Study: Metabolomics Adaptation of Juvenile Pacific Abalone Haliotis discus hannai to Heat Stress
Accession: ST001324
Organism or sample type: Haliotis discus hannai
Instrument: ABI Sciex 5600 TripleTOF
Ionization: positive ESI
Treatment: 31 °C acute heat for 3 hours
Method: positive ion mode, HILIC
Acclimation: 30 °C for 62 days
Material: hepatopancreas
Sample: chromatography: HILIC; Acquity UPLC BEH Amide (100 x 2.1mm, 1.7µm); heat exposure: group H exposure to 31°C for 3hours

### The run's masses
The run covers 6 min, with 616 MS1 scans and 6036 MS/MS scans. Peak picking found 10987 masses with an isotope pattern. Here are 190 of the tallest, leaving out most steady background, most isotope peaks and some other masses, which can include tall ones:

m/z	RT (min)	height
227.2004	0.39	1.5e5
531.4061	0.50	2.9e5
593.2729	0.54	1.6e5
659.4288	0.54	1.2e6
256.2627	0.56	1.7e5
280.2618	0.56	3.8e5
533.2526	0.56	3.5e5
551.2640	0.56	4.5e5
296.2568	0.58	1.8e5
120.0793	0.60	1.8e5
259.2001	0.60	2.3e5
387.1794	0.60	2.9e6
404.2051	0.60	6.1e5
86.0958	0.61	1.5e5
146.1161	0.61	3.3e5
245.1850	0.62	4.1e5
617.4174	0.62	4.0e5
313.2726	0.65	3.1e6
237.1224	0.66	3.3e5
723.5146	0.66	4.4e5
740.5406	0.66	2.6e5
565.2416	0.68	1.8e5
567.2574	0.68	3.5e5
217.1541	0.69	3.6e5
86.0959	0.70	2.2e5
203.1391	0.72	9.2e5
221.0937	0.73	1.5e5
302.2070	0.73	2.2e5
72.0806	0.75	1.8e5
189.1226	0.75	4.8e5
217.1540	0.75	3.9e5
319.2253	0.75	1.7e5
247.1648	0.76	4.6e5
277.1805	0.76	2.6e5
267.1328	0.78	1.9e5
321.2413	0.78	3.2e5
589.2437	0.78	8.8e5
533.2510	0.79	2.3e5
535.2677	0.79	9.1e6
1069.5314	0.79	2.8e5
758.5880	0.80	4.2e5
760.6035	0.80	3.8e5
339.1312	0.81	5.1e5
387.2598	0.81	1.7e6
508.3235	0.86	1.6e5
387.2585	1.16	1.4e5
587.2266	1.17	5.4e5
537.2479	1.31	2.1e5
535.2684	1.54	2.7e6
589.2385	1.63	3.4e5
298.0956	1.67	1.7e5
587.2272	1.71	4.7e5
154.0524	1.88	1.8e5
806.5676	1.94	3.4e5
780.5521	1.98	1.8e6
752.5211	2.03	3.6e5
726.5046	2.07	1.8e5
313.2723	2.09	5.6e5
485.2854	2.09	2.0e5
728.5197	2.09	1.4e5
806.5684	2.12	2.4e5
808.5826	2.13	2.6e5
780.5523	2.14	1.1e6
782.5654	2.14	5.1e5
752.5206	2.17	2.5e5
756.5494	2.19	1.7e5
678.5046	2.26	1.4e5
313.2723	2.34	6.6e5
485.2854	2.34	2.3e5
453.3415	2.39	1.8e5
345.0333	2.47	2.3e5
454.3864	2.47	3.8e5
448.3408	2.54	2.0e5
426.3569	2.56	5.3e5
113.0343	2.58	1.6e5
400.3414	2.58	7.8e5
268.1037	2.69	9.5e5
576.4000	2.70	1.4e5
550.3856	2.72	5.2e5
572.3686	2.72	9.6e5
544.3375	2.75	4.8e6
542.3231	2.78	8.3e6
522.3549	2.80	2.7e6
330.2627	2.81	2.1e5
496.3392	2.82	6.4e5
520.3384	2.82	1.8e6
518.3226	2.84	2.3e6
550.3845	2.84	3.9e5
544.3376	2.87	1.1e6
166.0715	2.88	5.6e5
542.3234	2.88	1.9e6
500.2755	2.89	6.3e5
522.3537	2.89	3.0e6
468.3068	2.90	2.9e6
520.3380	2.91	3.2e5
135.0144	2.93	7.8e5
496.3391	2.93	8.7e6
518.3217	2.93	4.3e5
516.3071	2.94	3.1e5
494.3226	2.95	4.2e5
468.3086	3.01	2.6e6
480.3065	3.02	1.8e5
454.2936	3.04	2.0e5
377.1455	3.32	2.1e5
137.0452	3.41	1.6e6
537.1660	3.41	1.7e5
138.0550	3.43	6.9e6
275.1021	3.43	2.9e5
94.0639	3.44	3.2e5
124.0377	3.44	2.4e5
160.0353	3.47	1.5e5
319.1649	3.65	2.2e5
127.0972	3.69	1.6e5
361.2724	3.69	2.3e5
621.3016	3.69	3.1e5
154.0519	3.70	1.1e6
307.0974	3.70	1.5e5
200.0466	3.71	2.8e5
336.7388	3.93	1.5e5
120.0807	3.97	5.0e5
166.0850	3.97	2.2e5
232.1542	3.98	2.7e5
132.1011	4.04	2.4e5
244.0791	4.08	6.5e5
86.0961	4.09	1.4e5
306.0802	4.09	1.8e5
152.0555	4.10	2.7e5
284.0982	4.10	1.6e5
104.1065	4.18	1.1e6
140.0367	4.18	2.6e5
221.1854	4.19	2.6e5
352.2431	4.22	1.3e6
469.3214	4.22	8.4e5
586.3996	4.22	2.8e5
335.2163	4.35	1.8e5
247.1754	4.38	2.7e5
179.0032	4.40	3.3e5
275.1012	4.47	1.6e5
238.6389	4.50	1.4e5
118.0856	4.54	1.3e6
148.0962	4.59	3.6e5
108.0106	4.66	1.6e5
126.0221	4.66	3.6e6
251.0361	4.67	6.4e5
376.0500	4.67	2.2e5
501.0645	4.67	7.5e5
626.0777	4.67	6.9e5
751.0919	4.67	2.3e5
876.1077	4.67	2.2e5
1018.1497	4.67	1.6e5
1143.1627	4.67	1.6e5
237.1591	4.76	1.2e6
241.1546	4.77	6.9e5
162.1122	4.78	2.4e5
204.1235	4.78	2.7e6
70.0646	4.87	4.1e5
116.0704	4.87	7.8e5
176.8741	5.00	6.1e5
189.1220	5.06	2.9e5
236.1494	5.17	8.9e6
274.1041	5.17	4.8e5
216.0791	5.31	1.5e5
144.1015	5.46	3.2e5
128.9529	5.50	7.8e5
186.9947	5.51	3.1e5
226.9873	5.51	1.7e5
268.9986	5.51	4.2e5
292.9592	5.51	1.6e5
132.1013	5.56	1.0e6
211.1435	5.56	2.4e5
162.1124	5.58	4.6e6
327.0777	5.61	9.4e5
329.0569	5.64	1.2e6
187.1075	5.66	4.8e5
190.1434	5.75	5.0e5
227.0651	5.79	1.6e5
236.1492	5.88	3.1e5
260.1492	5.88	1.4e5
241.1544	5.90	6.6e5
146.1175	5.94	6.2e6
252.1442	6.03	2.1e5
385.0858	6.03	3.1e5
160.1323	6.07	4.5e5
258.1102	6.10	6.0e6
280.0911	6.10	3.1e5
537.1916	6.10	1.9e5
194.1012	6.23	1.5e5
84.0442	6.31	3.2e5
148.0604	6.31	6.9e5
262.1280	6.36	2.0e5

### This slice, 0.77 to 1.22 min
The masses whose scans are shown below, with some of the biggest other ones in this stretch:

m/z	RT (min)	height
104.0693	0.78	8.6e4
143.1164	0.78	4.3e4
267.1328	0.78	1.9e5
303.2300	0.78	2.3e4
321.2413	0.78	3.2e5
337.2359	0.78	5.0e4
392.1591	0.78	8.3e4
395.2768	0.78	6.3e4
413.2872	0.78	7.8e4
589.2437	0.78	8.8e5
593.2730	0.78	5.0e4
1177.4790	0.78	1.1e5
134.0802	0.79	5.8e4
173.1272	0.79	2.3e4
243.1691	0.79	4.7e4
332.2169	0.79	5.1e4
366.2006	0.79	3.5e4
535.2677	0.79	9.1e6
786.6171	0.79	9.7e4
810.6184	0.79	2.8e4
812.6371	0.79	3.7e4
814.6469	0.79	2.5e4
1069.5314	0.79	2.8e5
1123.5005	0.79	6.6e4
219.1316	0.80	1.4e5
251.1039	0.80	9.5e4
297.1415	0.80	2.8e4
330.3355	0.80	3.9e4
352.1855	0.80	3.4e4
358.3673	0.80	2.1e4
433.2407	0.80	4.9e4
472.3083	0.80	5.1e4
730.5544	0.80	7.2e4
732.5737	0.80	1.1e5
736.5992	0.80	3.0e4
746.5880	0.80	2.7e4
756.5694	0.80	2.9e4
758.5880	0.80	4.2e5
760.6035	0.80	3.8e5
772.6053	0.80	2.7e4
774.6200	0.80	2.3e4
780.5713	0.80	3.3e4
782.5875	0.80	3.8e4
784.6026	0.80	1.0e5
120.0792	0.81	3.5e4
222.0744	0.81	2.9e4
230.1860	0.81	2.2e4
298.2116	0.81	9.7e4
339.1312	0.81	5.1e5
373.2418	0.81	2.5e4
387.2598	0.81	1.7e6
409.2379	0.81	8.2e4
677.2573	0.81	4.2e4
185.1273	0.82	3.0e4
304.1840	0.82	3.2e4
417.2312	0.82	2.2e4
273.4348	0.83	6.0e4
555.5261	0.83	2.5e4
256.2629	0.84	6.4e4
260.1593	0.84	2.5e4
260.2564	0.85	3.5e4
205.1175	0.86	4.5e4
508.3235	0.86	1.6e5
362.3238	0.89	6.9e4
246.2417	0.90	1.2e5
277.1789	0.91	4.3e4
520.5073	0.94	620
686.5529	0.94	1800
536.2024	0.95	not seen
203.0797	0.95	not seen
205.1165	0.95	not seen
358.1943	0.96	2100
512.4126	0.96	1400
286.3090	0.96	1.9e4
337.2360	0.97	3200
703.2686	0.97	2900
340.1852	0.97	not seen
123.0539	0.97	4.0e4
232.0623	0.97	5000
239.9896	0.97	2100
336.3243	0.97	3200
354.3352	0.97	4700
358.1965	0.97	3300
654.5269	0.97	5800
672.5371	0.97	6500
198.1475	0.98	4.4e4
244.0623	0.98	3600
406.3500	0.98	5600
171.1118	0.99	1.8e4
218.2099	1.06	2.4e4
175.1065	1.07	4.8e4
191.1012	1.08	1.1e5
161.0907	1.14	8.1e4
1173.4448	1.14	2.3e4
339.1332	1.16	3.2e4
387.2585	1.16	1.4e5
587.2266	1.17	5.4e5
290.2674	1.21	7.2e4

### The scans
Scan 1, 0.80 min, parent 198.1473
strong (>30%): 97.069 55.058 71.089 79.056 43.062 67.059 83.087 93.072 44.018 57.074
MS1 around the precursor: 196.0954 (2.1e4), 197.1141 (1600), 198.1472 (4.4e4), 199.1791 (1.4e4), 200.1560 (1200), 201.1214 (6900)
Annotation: Ion formula probably C11H20NO2+. Some main peaks are unassigned, so the spectrum may be mixed.

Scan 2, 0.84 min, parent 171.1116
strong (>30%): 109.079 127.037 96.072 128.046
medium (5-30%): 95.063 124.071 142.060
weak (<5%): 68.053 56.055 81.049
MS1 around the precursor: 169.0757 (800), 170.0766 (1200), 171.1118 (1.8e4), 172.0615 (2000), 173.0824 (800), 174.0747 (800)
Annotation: C8H15N2O2+; most likely C8H14N2O2 as [M+H]+. No structure assigned. Some main peaks are unassigned, so the spectrum may be mixed.

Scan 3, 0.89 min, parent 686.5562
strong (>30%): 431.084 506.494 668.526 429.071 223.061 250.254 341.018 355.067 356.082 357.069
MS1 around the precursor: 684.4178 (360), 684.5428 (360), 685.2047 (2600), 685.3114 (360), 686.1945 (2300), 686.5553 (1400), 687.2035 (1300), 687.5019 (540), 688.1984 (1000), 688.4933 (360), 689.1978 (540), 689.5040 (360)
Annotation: Mass differences fit C6H12O6 to 506.494. The spectrum may be mixed.

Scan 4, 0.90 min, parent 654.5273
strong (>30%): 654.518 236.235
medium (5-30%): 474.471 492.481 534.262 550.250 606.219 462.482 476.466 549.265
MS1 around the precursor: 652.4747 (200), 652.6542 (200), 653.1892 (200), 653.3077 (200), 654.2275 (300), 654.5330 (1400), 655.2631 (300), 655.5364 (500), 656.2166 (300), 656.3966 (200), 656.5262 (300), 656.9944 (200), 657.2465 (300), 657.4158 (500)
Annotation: Mass differences fit C6H10O5 to 492.481, C6H12O6 to 474.471.

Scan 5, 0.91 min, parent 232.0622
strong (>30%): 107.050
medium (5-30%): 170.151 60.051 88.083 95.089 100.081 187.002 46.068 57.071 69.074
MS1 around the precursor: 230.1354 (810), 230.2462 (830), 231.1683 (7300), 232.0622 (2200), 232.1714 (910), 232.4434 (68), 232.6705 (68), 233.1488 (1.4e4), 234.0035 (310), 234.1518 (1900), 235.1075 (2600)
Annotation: Candidate ion formulas, none certain: C9H14NO4S+, score 0.18.

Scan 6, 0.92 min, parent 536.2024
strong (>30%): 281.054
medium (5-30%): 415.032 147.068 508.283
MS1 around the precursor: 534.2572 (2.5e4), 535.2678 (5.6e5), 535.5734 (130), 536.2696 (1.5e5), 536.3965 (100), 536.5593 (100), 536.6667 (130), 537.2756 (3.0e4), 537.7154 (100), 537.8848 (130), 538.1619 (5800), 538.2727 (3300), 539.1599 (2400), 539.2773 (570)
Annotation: Likely siloxane background ion. (p = 0.95)

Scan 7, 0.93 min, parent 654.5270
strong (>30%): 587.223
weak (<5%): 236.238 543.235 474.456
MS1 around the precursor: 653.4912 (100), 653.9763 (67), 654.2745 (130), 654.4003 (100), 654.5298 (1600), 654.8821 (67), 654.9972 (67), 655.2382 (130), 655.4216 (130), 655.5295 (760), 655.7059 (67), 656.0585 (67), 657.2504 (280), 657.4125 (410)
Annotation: Ion formula probably C38H72NO7+. This ion alone may not settle the call. Some main peaks are unassigned, so the spectrum may be mixed.

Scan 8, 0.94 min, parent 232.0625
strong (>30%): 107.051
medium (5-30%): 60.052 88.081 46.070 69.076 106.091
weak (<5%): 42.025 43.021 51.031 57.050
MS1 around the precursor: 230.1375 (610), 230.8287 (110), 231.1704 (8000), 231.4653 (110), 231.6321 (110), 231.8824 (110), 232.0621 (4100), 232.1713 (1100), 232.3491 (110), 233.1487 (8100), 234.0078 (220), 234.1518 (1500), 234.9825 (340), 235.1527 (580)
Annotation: Candidate ion formulas, none certain: C9H14NO4S+, score 0.10.

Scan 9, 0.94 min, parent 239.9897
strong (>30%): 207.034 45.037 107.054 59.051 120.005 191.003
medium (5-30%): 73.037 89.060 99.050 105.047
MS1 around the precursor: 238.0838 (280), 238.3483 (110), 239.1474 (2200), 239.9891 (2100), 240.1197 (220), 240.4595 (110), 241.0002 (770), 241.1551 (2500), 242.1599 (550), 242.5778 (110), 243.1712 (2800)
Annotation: Unknown.

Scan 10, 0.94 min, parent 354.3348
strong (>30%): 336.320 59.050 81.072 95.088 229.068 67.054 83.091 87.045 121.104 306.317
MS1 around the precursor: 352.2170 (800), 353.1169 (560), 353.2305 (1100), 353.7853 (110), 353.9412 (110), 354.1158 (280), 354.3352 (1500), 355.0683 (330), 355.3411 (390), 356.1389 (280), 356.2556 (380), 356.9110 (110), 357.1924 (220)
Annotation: Composition C22H44NO2+; not identified further. This scan alone may not settle the call.

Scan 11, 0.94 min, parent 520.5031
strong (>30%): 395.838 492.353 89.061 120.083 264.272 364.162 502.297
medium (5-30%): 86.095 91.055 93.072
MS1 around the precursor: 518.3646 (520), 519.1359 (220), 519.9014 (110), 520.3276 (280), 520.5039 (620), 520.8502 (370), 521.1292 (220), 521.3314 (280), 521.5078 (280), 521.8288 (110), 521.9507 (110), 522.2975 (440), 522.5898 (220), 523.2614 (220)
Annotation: By mass alone: 93.072 C7H9+, 89.061 C4H9O2+. Often a marker: 89.061 (polyethylene glycol unit); isomers are possible. The spectrum may be mixed.

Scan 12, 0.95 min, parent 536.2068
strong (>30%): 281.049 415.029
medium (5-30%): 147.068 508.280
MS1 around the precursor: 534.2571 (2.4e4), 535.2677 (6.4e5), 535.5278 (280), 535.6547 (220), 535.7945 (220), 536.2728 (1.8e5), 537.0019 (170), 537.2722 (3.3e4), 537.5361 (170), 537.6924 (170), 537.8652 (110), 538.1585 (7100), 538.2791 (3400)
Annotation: Likely siloxane background ion. (p = 0.95)

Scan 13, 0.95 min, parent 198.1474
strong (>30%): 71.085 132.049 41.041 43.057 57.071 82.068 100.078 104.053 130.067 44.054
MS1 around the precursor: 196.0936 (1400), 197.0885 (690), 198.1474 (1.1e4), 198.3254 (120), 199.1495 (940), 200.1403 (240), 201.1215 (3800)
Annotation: Ion formula probably C11H20NO2+. Some main peaks are unassigned, so the spectrum may be mixed.

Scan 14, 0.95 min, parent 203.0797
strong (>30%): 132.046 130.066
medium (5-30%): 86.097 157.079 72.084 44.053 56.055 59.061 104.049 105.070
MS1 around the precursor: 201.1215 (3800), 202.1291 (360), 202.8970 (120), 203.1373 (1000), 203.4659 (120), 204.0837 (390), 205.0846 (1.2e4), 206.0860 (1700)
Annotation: Candidate ion formulas, none certain: C11H11N2O2+, score 0.31. By mass alone: 59.061 C2H7N2+.

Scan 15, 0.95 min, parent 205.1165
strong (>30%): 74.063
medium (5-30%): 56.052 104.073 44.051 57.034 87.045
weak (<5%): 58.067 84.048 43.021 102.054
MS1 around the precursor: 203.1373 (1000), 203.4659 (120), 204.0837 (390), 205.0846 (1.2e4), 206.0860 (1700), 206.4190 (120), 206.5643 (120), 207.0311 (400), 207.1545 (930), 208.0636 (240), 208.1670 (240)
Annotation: Unknown.

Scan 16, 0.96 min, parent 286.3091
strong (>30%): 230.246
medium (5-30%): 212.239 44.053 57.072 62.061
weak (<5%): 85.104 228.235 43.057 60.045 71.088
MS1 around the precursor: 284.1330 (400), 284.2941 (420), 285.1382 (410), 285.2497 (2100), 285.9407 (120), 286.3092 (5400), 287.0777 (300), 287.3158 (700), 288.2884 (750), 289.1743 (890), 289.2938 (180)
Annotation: Ion formula probably C18H40NO+. The call may need more than this one scan.

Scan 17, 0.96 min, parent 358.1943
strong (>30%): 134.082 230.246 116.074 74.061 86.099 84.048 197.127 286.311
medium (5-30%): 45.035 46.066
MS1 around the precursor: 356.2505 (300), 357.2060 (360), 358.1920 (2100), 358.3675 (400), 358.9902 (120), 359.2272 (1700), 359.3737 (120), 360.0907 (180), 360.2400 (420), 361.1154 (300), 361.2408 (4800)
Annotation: Ion formula probably C16H28N3O6+. The call may need more than this one scan.

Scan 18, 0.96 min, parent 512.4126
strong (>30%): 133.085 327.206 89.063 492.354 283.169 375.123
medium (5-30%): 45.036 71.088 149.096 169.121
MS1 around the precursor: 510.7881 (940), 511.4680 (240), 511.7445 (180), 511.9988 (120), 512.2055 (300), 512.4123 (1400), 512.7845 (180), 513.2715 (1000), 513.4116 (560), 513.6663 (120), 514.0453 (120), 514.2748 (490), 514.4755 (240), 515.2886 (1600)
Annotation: Ion formula probably C26H58NO8+. Some main peaks are unassigned, so the spectrum may be mixed.

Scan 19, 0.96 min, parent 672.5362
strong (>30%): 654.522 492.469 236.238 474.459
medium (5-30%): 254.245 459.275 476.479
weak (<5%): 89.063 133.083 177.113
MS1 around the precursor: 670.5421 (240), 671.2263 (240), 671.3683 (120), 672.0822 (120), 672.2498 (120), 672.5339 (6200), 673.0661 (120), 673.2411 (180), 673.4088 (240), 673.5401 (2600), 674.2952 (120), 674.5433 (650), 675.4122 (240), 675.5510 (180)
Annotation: Ion formula probably C38H74NO8+. (p = 0.75). Class: Sphingolipids.
Annotated peaks: 474.459 C28H60NO4+; 236.238 C16H30N+

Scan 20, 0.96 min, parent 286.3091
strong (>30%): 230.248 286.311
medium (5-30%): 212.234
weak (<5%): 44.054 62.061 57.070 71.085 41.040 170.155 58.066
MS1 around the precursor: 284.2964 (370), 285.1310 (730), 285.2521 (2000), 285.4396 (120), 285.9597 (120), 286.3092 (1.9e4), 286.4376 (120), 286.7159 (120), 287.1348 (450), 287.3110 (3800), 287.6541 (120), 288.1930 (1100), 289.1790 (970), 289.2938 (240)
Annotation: C18H40NO+; most likely C18H39NO as [M+H]+. No structure assigned. (p = 0.92).
Annotated peaks: 286.311 precursor; 230.248 C14H32NO+; 62.061 C2H8NO+

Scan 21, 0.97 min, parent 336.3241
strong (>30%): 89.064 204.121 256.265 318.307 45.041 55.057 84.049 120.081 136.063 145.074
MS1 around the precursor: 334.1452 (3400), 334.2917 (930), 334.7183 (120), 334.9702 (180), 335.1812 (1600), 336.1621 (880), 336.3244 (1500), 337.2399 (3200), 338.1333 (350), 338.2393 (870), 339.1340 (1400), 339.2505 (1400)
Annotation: Ion formula probably C22H42NO+. This ion alone may not settle the call. Some main peaks are unassigned, so the spectrum may be mixed.

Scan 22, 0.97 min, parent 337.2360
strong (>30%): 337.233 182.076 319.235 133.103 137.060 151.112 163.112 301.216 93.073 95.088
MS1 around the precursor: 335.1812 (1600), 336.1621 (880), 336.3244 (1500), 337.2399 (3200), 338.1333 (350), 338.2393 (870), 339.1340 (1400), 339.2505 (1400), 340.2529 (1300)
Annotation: By mass alone: 133.103 C10H13+.

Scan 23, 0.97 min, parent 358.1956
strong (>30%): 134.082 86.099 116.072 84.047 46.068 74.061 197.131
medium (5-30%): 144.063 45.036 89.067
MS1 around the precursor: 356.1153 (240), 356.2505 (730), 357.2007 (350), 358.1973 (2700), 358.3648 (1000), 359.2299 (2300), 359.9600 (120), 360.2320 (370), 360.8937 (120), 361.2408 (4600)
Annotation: Ion formula probably C16H28N3O6+. The call may need more than this one scan. (p = 0.79).
Annotated peaks: 197.131 C10H17N2O2+; 134.082 C5H12NO3+; 116.072 C5H10NO2+; 86.099 C5H12N+; 74.061 C3H8NO+
Ranked candidates for C16H27N3O6 [M+H]+: Ile-Pro-Glu, CCC(C)C(N)C(=O)N1CCCC1C(=O)NC(CCC(=O)O)C(=O)O 17%; Leu-Pro-Glu, CC(C)CC(N)C(=O)N1CCCC1C(=O)NC(CCC(=O)O)C(=O)O 12%; something else 71%

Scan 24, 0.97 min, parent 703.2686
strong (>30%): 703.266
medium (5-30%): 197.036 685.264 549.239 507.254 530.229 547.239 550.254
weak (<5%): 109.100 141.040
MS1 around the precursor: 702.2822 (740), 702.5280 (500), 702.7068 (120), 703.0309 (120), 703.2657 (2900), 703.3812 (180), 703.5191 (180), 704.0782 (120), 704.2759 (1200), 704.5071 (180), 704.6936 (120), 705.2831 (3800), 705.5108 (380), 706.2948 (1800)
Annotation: Mass differences fit H2O to 685.264.

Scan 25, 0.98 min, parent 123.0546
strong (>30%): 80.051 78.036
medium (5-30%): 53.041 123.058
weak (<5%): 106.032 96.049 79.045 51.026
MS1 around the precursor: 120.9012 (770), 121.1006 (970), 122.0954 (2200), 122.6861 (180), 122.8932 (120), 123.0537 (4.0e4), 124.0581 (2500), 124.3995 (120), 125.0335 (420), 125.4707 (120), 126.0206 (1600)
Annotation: Putatively Nicotinamide (C6H6N2O, [M+H]+): N=C(O)c1cccnc1. Belongs to Organoheterocyclic compounds > Pyridines and derivatives.
Annotated peaks: 80.051 C5H6N+

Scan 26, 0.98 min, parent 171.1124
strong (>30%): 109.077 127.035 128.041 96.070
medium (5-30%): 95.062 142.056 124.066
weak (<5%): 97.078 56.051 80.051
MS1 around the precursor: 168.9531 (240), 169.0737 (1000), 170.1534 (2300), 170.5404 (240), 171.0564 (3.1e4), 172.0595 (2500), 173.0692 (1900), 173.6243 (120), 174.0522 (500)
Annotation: C8H15N2O2+; most likely C8H14N2O2 as [M+H]+. No structure assigned. (p = 0.73).
Annotated peaks: 109.077 C6H9N2+; 97.078 C5H9N2+; 95.062 C5H7N2+; 56.051 C3H6N+

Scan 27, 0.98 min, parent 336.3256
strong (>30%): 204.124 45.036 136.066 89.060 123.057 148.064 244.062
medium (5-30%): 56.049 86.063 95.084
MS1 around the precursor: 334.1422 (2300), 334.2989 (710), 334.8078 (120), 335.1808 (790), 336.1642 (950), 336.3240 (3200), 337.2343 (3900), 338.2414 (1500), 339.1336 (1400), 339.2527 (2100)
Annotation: By mass alone: 89.060 C4H9O2+, 56.049 C3H6N+. Often a marker: 89.060 (polyethylene glycol unit); isomers are possible.

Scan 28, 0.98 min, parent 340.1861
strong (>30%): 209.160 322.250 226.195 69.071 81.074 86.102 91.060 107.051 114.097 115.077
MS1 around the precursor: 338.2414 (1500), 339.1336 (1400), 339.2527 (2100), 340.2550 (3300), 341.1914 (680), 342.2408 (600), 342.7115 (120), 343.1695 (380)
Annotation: By mass alone: 69.071 C5H9+.

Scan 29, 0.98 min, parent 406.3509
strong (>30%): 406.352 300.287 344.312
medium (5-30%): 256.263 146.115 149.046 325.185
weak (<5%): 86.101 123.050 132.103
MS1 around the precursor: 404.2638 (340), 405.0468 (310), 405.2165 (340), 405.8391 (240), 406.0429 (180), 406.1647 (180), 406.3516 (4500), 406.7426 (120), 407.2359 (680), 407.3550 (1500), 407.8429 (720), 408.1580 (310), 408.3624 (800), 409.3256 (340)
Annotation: Ion formula probably C22H48NO5+. The call may need more than this one scan.

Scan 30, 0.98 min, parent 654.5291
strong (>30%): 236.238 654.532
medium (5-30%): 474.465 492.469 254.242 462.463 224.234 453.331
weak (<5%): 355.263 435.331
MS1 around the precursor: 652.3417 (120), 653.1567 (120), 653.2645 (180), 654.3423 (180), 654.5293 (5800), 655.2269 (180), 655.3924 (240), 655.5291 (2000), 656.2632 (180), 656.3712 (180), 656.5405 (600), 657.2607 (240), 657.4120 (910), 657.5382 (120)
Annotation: A weak lead: HexCer 32:1;O2, C38H73NO8, [M+H-H2O]+. (p = 0.52).
Annotated peaks: 654.532 precursor; 435.331 C23H47O7+; 355.263 C24H35O2+; 236.238 C16H30N+

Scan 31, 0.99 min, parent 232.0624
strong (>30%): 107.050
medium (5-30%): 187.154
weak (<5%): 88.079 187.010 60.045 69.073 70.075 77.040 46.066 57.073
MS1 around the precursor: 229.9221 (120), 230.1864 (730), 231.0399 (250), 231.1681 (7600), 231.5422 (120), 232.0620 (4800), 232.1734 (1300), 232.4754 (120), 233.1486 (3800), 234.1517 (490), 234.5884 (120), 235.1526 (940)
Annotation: Candidate ion formulas, none certain: C9H14NO4S+, score 0.48.

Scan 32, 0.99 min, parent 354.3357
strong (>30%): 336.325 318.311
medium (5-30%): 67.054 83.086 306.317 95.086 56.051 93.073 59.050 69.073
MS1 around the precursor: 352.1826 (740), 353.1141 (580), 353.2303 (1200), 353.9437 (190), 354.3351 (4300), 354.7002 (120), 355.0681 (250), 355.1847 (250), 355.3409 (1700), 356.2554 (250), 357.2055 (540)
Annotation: C22H44NO2+; most likely C22H43NO2 as [M+H]+. No structure assigned.

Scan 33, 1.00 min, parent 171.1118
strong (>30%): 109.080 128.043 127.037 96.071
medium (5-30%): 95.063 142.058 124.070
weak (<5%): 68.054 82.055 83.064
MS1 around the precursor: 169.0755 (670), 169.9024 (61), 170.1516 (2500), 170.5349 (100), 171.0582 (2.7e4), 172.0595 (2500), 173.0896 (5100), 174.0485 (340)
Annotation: C8H15N2O2+; most likely C8H14N2O2 as [M+H]+. No structure assigned. Some main peaks are unassigned, so the spectrum may be mixed.

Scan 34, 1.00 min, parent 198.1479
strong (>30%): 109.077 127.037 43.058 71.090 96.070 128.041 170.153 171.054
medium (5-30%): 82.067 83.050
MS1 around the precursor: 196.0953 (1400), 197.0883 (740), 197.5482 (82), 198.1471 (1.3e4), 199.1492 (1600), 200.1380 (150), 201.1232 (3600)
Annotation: Composition C11H20NO2+; not identified further. This ion alone may not settle the call. Some main peaks are unassigned, so the spectrum may be mixed.

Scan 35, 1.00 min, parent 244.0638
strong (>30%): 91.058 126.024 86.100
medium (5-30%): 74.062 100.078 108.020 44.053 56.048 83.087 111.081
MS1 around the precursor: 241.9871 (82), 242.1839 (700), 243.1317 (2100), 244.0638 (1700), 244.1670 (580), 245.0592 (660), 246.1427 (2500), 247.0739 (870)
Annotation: Ion formula probably C10H14NO4S+. (p = 0.58).
Annotated peaks: 126.024 C2H8NO3S+; 111.081 C7H11O+; 100.078 C5H10NO+; 91.058 C4H11S+; 83.087 C6H11+
Ranked candidates for C10H13NO4S [M+H]+: phenylacetyltaurine, O=C(Cc1ccccc1)NCCS(=O)(=O)O 38%; something else 62%

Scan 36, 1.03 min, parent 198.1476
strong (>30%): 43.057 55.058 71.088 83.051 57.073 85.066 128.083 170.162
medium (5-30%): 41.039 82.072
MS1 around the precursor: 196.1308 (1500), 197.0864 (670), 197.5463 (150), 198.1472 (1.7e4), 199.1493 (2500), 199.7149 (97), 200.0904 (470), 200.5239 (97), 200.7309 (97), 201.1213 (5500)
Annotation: Composition C11H20NO2+; not identified further. This ion alone may not settle the call. Some main peaks are unassigned, so the spectrum may be mixed.

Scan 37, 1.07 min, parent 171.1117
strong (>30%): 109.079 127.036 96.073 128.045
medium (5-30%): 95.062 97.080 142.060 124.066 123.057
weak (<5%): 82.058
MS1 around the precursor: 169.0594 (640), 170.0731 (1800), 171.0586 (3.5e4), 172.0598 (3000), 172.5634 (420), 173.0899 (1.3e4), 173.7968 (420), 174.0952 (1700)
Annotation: C8H15N2O2+; most likely C8H14N2O2 as [M+H]+. No structure assigned. Some main peaks are unassigned, so the spectrum may be mixed.

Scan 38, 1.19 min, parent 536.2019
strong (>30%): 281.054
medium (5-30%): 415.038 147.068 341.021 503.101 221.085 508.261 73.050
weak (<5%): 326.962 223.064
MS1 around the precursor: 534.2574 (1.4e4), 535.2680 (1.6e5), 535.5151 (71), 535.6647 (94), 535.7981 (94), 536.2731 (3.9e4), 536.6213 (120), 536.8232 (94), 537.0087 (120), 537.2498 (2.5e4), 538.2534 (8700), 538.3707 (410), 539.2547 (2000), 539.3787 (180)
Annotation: Likely siloxane background ion. (p = 0.95)

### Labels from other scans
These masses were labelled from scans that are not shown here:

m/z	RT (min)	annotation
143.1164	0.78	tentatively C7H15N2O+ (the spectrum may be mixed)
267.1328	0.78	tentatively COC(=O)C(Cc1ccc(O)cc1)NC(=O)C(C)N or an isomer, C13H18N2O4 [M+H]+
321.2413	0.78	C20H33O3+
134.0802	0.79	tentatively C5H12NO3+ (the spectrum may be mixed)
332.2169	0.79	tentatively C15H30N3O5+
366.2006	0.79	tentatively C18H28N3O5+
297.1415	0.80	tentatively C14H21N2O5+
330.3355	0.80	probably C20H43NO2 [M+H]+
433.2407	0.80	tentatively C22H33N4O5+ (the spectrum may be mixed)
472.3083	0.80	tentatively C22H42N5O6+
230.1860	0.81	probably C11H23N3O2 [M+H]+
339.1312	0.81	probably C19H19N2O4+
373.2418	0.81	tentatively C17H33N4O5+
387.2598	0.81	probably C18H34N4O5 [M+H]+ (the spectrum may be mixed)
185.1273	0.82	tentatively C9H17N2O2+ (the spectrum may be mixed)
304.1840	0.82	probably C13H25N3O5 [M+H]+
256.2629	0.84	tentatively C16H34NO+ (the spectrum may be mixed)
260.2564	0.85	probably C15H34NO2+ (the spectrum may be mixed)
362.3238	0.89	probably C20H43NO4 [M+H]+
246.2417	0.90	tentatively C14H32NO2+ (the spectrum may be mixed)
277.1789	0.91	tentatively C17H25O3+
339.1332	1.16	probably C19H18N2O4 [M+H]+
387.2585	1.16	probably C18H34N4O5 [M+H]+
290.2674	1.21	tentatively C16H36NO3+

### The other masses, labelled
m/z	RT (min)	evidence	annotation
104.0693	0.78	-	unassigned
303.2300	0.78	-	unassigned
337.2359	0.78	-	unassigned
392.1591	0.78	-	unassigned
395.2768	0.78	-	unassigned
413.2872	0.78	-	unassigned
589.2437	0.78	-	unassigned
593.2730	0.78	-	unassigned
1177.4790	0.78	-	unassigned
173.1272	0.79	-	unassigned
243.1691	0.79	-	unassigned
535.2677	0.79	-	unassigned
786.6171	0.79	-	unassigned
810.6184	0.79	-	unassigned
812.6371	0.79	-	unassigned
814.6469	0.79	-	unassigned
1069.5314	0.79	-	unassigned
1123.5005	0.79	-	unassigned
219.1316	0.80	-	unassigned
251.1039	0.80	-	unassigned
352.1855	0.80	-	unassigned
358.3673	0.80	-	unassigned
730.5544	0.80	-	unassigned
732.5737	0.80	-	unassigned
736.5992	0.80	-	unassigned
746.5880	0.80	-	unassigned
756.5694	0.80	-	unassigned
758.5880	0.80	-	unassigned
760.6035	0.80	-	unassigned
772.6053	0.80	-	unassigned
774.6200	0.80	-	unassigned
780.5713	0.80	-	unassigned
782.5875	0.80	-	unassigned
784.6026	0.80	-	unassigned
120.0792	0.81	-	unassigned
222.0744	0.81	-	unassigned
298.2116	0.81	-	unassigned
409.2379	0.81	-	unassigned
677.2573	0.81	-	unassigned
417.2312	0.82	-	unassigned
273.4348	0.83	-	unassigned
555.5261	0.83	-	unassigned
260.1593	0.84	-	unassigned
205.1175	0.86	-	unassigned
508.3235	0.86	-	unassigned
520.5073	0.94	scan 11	unassigned
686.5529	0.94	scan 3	unassigned
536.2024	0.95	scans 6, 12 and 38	probably a siloxane background ion (not in the survey scan, so doubtful)
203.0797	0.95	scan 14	unassigned
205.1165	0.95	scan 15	unassigned
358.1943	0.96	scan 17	tentatively C16H28N3O6+
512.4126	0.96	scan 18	tentatively C26H58NO8+ (the spectrum may be mixed)
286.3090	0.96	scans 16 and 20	probably C18H39NO [M+H]+
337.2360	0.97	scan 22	unassigned
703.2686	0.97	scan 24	unassigned
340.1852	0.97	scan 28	unassigned
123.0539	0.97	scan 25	putatively Nicotinamide, C6H6N2O [M+H]+
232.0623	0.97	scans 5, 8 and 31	unassigned
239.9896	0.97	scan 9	unassigned
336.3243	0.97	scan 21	tentatively C22H42NO+ (the spectrum may be mixed)
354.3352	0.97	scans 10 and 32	probably C22H43NO2 [M+H]+
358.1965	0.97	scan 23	tentatively C16H28N3O6+
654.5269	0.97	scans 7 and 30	tentatively HexCer 32:1;O2, C38H73NO8 [M+H-H2O]+
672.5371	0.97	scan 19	tentatively C38H74NO8+
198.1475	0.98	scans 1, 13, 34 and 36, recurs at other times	tentatively C11H20NO2+ (the spectrum may be mixed) (perhaps background, or a peak's tail)
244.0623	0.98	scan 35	tentatively C10H14NO4S+
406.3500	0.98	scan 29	tentatively C22H48NO5+
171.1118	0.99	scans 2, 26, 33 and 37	probably C8H14N2O2 [M+H]+ (the spectrum may be mixed)
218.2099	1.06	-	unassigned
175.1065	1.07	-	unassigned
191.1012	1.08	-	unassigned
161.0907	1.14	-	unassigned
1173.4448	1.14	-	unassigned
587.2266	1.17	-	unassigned